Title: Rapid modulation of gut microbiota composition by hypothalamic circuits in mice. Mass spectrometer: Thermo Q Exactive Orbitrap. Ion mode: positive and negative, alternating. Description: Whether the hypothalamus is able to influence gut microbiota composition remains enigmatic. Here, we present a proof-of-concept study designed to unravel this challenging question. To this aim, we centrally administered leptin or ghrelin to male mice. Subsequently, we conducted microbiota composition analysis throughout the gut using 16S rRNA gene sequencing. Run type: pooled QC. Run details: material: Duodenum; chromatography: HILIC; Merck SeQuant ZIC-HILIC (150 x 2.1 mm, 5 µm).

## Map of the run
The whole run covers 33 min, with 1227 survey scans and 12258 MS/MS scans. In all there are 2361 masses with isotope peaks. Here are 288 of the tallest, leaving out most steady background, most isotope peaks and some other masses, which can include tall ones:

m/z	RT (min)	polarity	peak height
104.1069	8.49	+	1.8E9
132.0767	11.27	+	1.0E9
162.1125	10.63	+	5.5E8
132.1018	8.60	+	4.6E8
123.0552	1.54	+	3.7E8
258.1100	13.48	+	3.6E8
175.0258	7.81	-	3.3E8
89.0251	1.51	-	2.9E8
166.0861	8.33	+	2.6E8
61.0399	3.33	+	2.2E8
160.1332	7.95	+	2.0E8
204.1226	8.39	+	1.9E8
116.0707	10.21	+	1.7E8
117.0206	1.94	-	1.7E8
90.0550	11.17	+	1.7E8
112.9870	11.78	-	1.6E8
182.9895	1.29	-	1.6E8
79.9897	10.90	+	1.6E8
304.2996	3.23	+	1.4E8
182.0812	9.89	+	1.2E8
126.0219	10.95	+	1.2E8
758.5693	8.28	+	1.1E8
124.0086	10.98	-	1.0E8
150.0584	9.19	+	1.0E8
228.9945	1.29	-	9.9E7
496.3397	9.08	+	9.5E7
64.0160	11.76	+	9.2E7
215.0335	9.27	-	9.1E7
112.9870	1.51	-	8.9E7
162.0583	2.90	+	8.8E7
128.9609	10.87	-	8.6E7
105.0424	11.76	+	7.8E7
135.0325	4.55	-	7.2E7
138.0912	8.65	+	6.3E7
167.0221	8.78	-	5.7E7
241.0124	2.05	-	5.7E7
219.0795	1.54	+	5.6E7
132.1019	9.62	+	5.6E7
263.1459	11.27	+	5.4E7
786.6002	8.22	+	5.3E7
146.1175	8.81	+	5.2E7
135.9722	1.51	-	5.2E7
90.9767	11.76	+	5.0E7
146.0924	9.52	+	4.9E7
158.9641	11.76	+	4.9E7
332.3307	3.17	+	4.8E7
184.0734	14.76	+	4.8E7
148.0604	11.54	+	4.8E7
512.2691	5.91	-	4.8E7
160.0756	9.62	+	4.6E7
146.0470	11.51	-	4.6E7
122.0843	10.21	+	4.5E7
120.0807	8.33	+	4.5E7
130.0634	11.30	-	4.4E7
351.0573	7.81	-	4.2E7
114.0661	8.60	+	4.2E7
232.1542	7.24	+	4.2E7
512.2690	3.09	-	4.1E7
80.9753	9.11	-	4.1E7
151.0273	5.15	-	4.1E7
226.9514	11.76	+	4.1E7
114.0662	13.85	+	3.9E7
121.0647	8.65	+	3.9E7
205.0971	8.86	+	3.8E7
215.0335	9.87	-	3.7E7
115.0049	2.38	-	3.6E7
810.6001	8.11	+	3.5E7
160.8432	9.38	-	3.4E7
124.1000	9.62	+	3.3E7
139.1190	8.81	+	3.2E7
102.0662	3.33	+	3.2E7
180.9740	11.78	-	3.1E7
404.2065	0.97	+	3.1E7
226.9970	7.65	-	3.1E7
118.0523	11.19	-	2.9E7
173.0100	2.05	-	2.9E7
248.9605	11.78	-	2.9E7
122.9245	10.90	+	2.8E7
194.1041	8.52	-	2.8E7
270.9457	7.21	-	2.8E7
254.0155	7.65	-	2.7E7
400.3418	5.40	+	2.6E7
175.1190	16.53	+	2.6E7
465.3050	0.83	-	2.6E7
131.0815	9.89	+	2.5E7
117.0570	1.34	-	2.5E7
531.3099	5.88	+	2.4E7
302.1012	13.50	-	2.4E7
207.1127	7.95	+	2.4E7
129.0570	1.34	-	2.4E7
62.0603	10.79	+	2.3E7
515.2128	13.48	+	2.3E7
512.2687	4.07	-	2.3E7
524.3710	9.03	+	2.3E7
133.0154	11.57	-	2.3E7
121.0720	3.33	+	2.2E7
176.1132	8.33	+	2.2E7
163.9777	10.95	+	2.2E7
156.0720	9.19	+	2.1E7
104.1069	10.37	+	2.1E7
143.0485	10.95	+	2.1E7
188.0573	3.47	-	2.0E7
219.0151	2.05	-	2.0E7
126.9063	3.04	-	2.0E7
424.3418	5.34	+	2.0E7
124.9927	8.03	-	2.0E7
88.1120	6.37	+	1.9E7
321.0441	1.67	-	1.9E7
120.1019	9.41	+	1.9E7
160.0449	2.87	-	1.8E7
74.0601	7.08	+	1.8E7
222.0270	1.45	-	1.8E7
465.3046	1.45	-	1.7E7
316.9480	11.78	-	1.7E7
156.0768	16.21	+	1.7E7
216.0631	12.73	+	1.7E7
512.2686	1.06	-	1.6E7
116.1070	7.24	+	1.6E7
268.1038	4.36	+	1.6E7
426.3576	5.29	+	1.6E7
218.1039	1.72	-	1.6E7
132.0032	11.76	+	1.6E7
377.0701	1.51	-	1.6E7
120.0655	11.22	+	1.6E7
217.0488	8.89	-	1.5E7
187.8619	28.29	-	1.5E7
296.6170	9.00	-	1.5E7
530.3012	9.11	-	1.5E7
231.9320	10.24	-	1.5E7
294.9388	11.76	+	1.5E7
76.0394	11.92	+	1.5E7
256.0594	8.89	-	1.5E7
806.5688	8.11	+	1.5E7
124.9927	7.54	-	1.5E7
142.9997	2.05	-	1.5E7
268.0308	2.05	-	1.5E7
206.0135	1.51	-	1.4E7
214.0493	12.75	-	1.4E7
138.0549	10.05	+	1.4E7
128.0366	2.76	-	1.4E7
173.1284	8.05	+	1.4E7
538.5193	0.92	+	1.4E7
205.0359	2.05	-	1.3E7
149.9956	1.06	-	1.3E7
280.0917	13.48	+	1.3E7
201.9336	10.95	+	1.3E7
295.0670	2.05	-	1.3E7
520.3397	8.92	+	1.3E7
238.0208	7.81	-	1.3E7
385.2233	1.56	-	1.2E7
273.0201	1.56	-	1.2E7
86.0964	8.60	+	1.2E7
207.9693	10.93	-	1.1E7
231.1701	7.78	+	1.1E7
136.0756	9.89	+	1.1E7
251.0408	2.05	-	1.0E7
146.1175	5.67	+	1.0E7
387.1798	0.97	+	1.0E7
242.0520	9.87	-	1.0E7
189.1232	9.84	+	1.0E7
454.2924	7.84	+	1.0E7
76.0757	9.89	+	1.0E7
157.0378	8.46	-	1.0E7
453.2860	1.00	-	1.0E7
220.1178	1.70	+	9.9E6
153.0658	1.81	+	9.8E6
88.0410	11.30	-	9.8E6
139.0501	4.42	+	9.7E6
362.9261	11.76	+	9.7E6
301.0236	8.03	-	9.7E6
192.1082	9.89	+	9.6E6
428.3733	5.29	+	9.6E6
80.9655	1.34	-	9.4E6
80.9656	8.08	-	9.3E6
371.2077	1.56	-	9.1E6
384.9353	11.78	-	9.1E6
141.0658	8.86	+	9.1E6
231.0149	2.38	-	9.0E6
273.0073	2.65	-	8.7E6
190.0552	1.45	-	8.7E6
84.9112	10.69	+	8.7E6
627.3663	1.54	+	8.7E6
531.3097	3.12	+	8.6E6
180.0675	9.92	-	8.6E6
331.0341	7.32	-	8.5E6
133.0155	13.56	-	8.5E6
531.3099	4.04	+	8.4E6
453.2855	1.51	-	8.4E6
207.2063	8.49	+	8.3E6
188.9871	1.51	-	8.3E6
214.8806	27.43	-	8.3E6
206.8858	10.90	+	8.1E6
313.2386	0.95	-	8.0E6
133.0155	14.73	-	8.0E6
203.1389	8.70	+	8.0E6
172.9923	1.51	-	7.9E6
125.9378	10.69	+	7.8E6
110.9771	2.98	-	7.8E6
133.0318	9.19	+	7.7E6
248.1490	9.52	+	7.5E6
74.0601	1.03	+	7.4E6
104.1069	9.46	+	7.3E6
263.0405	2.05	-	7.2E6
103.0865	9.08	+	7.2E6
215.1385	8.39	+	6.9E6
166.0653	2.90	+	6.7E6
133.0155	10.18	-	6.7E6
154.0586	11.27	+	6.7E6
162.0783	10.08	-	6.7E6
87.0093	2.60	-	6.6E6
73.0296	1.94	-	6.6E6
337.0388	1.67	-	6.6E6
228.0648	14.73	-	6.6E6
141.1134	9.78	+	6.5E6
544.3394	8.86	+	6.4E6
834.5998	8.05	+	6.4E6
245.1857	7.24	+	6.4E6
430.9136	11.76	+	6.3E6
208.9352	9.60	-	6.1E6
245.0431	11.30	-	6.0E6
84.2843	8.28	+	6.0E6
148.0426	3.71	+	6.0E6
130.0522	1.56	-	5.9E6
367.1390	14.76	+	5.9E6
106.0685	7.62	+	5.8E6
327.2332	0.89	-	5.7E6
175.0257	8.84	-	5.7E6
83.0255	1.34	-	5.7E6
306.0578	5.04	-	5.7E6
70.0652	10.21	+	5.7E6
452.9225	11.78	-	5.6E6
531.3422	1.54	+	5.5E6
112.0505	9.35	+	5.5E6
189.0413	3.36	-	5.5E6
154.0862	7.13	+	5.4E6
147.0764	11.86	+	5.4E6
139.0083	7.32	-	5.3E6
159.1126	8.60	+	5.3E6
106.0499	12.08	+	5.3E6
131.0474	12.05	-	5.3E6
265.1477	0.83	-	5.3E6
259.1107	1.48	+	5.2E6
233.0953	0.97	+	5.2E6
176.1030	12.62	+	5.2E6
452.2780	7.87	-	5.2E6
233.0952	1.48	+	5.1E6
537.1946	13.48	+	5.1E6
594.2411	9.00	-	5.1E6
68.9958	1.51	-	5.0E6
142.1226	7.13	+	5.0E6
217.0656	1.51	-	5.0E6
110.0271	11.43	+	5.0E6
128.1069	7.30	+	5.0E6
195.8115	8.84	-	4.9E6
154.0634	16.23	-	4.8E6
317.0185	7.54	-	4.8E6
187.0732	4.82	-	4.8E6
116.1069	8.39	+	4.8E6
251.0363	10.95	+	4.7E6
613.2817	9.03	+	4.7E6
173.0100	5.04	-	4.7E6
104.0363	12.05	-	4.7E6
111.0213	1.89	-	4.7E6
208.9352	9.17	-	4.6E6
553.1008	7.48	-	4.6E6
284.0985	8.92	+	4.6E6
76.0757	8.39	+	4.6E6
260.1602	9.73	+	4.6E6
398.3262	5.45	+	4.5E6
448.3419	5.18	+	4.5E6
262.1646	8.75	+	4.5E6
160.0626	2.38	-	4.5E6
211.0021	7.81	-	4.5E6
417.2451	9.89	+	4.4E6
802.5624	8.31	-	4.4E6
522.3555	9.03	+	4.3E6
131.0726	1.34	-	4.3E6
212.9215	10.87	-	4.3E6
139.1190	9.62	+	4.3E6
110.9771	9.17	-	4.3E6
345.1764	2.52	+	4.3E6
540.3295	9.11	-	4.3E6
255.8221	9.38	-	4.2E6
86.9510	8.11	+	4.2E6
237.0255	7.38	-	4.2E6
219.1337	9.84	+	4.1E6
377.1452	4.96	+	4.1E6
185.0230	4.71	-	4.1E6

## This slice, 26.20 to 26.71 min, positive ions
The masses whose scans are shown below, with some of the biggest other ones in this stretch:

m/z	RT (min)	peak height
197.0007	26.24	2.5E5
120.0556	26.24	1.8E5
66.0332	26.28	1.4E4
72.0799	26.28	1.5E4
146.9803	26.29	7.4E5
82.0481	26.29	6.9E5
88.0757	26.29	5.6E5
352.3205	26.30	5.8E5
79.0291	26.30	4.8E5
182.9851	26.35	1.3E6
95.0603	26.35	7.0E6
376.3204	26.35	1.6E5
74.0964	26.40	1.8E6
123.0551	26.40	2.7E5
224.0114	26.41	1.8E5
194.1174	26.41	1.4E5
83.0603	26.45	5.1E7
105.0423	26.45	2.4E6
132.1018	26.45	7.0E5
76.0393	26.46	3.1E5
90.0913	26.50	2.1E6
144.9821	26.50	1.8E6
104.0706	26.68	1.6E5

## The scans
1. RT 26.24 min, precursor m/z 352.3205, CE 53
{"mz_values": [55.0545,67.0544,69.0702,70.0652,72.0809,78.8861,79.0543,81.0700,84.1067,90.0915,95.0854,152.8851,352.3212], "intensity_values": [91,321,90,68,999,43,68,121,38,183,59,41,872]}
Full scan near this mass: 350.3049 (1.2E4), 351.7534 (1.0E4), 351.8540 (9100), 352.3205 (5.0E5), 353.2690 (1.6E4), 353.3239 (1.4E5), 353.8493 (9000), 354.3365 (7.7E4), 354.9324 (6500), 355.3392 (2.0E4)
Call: Tentatively 2-(dimethylamino)ethyl (9Z,12Z)-octadeca-9,12-dienoate, CCCCCC=CCC=CCCCCCCCC(=O)OCCN(C)C or a related isomer (C22H41NO2, [M+H]+). Confidence 0.56. Class: Fatty Acyls.
Peak assignments:
  352.3212 precursor
  95.0854 C7H11+
  90.0915 C4H12NO+
  81.0700 C6H9+
  79.0543 C6H7+
  72.0809 C4H10N+
  70.0652 C4H8N+
  69.0702 C5H9+
  67.0544 C5H7+
  55.0545 C4H7+

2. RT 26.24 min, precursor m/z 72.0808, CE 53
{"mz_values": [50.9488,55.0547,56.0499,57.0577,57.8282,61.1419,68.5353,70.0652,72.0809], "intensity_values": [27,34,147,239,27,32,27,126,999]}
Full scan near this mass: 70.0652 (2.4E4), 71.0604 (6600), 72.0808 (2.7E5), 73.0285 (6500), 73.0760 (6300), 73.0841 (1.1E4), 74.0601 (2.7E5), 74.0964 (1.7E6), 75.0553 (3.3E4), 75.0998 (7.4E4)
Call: The ion is C4H10N+. Confidence 1.00.
Peak assignments:
  72.0809 precursor
  56.0499 C3H6N+ loss of CH4
  55.0547 C4H7+ loss of NH3

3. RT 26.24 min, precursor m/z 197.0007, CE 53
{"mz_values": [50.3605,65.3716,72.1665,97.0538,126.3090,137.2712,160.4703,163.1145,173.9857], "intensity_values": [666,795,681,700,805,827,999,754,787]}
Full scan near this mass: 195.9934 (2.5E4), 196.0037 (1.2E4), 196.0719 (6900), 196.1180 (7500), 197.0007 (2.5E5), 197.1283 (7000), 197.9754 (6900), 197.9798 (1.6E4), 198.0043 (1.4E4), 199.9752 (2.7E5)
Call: Reads as inorganic or metal-containing ion. A better scan would help confirm this. Confidence 0.78.

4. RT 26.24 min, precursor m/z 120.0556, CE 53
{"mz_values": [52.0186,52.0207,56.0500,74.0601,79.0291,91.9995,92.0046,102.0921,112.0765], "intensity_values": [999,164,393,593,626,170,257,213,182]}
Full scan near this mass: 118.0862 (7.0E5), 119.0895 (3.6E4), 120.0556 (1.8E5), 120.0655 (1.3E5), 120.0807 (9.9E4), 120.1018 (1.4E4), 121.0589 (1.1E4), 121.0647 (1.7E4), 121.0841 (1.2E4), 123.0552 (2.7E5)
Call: The ion is C6H6N3+. A better scan would help confirm this. The spectrum may be mixed.

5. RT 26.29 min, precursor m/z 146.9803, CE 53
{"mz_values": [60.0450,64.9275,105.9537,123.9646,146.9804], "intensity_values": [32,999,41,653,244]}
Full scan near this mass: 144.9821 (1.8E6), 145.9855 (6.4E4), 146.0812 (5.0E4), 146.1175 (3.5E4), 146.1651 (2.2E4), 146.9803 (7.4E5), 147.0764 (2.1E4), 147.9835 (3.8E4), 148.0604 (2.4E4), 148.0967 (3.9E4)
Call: Reads as inorganic or metal-containing ion. Confidence 0.80.

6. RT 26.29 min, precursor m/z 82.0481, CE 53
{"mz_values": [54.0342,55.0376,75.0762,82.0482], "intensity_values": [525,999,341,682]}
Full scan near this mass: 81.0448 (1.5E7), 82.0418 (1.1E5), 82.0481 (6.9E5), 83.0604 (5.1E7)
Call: The ion is C4H5N2+. What was isolated is the M+1 isotope of that ion.

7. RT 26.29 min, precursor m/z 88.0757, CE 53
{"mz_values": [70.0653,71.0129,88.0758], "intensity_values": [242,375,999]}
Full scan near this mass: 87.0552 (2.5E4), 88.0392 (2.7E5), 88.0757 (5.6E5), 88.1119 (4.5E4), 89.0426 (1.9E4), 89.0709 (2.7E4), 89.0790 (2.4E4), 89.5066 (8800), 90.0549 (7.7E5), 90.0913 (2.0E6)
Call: Ion C4H10NO+, likely [M+H]+ of C4H9NO; structure open.

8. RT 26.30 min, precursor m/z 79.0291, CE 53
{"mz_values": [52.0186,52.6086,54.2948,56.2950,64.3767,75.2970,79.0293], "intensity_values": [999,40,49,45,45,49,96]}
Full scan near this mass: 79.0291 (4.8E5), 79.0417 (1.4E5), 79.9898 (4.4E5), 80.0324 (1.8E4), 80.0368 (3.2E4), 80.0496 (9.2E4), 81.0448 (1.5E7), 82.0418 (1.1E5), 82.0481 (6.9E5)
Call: Ion C4H3N2+, likely [M+H]+ of C4H2N2; structure open. A better scan would help confirm this. Confidence 0.89.
Peak assignments:
  79.0293 precursor
  52.0186 C3H2N+ loss of HCN

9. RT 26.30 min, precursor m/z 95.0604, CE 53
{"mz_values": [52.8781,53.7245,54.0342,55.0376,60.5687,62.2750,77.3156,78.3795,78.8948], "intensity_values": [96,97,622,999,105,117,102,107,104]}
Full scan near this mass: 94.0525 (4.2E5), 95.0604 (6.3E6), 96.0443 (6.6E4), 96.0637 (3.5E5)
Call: Best ion formula, uncertain: C5H7N2+. Some main peaks are unassigned, so the spectrum may be mixed.

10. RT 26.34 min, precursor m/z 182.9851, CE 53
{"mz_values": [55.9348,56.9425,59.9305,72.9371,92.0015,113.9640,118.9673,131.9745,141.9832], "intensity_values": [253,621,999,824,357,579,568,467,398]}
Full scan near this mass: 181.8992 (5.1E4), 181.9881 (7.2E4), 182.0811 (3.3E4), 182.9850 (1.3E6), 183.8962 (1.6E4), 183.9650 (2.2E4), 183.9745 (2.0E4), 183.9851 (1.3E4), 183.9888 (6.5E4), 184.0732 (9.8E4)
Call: Reads as inorganic or metal-containing ion. Confidence 0.80.

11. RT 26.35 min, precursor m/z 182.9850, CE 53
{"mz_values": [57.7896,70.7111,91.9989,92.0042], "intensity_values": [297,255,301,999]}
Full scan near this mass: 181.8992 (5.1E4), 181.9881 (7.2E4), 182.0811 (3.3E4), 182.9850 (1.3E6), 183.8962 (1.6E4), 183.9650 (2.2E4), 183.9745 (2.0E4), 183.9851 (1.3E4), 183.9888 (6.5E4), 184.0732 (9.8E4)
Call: Reads as inorganic or metal-containing ion. A better scan would help confirm this. Confidence 0.78.

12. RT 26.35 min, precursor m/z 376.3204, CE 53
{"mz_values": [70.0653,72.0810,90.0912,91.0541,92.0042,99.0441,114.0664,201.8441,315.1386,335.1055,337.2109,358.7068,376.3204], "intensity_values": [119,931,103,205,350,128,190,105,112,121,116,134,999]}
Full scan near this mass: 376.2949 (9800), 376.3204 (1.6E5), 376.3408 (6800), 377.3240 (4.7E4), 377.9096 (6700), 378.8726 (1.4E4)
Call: Tentatively CCCCCC=CCC=CCC=CCC=CCCCC(=O)OCCN(C)C or a related isomer (C24H41NO2, [M+H]+). Confidence 0.51.
Possible structures for C24H41NO2 [M+H]+ (probability):
  CCCCCC=CCC=CCC=CCC=CCCCC(=O)OCCN(C)C (0.30)
  CCCCCCC#CC1CCCC1CC=CCCCC(=O)OCCN(C)C (0.07)
  N-(4-hydroxybutyl)icosa-5,8,11,14-tetraenamide, CCCCCC=CCC=CCC=CCC=CCCCC(=O)NCCCCO (0.05)
  not listed (0.58)
Peak assignments:
  376.3204 precursor
  99.0441 C5H7O2+
  91.0541 C7H7+
  90.0912 C4H12NO+
  72.0810 C4H10N+
  70.0653 C4H8N+

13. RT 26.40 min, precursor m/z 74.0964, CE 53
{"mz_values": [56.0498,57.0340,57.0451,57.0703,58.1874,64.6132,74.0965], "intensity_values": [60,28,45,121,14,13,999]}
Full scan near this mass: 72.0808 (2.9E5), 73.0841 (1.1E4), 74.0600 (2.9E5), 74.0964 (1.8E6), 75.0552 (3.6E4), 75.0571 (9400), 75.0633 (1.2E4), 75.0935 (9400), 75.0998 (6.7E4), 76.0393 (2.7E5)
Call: The ion is C4H12N+.

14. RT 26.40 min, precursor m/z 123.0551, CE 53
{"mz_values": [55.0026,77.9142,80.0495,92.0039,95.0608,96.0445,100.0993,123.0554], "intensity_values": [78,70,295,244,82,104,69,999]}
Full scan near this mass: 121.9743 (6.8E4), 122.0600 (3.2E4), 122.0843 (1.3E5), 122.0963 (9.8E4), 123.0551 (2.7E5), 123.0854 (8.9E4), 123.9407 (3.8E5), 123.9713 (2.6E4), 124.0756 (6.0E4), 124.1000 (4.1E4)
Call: [M+H]+ of C6H6N2O, probably Nicotinamide, NC(=O)c1cccnc1. Confidence 0.83. Class: Pyridines and derivatives. A better scan would help confirm this.
Possible structures for C6H6N2O [M+H]+ (probability):
  Nicotinamide, NC(=O)c1cccnc1 (0.83)
  Isonicotinamide, NC(=O)c1ccncc1 (0.03)
  not listed (0.14)
Peak assignments:
  123.0554 precursor
  96.0445 C5H6NO+ loss of HCN
  95.0608 C5H7N2+ loss of CO
  80.0495 C5H6N+ loss of HNCO

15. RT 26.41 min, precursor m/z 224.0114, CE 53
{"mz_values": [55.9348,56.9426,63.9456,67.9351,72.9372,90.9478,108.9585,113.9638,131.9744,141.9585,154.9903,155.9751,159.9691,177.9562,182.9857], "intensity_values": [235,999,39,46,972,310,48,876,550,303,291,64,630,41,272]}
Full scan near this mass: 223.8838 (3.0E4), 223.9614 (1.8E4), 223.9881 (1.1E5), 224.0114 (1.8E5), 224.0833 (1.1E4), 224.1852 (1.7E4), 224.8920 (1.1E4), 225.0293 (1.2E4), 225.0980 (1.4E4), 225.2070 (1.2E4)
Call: Reads as inorganic or metal-containing ion. Confidence 0.80.

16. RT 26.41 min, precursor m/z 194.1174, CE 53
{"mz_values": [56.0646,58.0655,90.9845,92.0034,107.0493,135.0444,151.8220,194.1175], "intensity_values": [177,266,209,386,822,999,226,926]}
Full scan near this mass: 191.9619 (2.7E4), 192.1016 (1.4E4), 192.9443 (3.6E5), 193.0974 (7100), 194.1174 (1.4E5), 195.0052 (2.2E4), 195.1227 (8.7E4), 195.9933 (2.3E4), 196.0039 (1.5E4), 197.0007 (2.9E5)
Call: Neutral losses: C3H9N to 135.0444. Low-mass fragments fit 107.0493 C7H7O+, 58.0655 C3H8N+.

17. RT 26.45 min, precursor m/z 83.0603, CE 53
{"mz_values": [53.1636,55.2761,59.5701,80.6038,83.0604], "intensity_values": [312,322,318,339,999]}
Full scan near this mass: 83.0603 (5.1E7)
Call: The ion is C4H7N2+. A better scan would help confirm this. Some main peaks are unassigned, so the spectrum may be mixed.

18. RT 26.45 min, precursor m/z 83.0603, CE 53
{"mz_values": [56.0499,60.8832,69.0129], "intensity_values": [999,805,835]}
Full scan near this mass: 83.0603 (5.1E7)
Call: The ion is C4H7N2+. A better scan would help confirm this. Some main peaks are unassigned, so the spectrum may be mixed.

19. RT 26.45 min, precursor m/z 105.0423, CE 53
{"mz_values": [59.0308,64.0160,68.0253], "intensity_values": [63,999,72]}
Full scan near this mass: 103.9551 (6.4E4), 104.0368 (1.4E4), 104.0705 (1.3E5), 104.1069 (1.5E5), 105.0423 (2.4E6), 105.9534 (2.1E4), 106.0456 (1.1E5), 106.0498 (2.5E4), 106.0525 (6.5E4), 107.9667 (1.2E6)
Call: Best ion formula, uncertain: C4H6N2Na+. A better scan would help confirm this. Confidence 0.69.
Peak assignments:
  64.0160 C2H3NNa+ loss of C2H3N

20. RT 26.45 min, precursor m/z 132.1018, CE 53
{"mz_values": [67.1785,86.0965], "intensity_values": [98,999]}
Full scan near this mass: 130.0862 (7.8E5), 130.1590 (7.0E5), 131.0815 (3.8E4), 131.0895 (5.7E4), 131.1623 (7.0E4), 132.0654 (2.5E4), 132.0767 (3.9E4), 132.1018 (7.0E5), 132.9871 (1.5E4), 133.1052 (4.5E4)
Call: Ion C6H14NO2+, likely [M+H]+ of C6H13NO2; structure open. Confidence 0.92. Class: Carboxylic acids and derivatives. A better scan would help confirm this.
Possible structures for C6H13NO2 [M+H]+ (probability):
  2-(propylamino)propanoic acid, CCCNC(C)C(=O)O (0.09)
  Leucine, CC(C)CC(N)C(=O)O (0.08)
  not listed (0.83)
Peak assignments:
  86.0965 C5H12N+ loss of CH2O2

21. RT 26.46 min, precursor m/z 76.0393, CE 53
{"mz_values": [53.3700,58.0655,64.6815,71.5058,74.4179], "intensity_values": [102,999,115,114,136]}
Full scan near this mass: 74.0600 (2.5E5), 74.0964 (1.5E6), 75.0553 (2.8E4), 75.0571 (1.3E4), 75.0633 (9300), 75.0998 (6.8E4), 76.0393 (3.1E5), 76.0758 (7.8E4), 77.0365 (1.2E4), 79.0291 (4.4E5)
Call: The ion is C2H6NO2+. A better scan would help confirm this. Some main peaks are unassigned, so the spectrum may be mixed.

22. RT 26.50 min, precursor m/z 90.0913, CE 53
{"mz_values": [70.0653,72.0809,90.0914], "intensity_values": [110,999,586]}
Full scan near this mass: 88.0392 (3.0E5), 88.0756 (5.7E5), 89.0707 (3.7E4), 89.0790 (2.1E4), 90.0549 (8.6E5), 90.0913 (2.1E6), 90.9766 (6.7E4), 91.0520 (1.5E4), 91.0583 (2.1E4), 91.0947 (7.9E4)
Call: [M+H]+ of C4H11NO, probably Dimethylethanolamine, CN(C)CCO. Confidence 0.77. Class: Organonitrogen compounds.
Possible structures for C4H11NO [M+H]+ (probability):
  Dimethylethanolamine, CN(C)CCO (0.77)
  not listed (0.23)
Peak assignments:
  90.0914 precursor
  72.0809 C4H10N+ loss of H2O

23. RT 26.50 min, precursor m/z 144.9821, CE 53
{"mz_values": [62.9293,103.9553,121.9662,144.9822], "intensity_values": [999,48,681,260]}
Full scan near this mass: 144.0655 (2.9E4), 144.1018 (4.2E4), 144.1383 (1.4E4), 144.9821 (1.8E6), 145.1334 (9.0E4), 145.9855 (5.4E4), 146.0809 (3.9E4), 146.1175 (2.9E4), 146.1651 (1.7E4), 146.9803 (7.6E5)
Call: Reads as inorganic or metal-containing ion. Confidence 0.80.

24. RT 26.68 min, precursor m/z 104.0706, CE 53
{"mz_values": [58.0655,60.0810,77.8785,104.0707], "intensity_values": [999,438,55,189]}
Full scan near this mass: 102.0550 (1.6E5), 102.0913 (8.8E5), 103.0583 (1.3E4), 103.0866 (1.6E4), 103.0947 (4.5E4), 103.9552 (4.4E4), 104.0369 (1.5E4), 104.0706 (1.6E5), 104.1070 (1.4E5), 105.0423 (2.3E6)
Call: Ion C4H10NO2+, likely [M+H]+ of C4H9NO2; structure open. Confidence 0.77. Class: Carboxylic acids and derivatives. The spectrum may be mixed.
Possible structures for C4H9NO2 [M+H]+ (probability):
  Dimethylglycine, CN(C)CC(=O)O (0.27)
  N-Ethylglycine, CCNCC(=O)O (0.04)
  not listed (0.69)
Peak assignments:
  104.0707 precursor
  60.0810 C3H10N+ loss of CO2
  58.0655 C3H8N+ loss of CH2O2

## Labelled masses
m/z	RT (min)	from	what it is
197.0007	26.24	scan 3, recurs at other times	probably an inorganic or metal-containing ion (perhaps background, or a peak's tail)
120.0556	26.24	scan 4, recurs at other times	probably C6H6N3+ (the spectrum may be mixed) (perhaps background, or a peak's tail)
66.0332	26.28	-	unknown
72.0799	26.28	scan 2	C4H10N+
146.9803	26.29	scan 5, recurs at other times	probably an inorganic or metal-containing ion (perhaps background, or a peak's tail)
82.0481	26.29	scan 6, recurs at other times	perhaps an isotope peak of C4H5N2+ (perhaps background, or a peak's tail)
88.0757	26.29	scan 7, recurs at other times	probably C4H9NO [M+H]+ (perhaps background, or a peak's tail)
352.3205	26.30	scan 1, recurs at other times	tentatively 2-(dimethylamino)ethyl (9Z,12Z)-octadeca-9,12-dienoate or an isomer, C22H41NO2 [M+H]+ (perhaps background, or a peak's tail)
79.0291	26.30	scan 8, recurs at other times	probably C4H2N2 [M+H]+ (perhaps background, or a peak's tail)
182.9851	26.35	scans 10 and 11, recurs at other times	probably an inorganic or metal-containing ion (perhaps background, or a peak's tail)
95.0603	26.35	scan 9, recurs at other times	tentatively C5H7N2+ (the spectrum may be mixed) (perhaps background, or a peak's tail)
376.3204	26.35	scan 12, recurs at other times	tentatively CCCCCC=CCC=CCC=CCC=CCCCC(=O)OCCN(C)C or an isomer, C24H41NO2 [M+H]+ (perhaps background, or a peak's tail)
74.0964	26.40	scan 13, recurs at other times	probably C4H12N+ (perhaps background, or a peak's tail)
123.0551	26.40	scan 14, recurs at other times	likely Nicotinamide, C6H6N2O [M+H]+ (perhaps background, or a peak's tail)
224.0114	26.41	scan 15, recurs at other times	probably an inorganic or metal-containing ion (perhaps background, or a peak's tail)
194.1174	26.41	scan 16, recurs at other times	unknown (perhaps background, or a peak's tail)
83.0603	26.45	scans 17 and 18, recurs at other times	probably C4H7N2+ (the spectrum may be mixed) (perhaps background, or a peak's tail)
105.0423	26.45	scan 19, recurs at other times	tentatively C4H6N2Na+ (perhaps background, or a peak's tail)
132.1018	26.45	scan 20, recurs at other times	probably C6H13NO2 [M+H]+ (perhaps background, or a peak's tail)
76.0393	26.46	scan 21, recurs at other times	probably C2H6NO2+ (the spectrum may be mixed) (perhaps background, or a peak's tail)
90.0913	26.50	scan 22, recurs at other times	likely Dimethylethanolamine, C4H11NO [M+H]+ (perhaps background, or a peak's tail)
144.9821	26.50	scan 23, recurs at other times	probably an inorganic or metal-containing ion (perhaps background, or a peak's tail)
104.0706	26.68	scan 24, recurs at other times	probably C4H9NO2 [M+H]+ (the spectrum may be mixed) (perhaps background, or a peak's tail)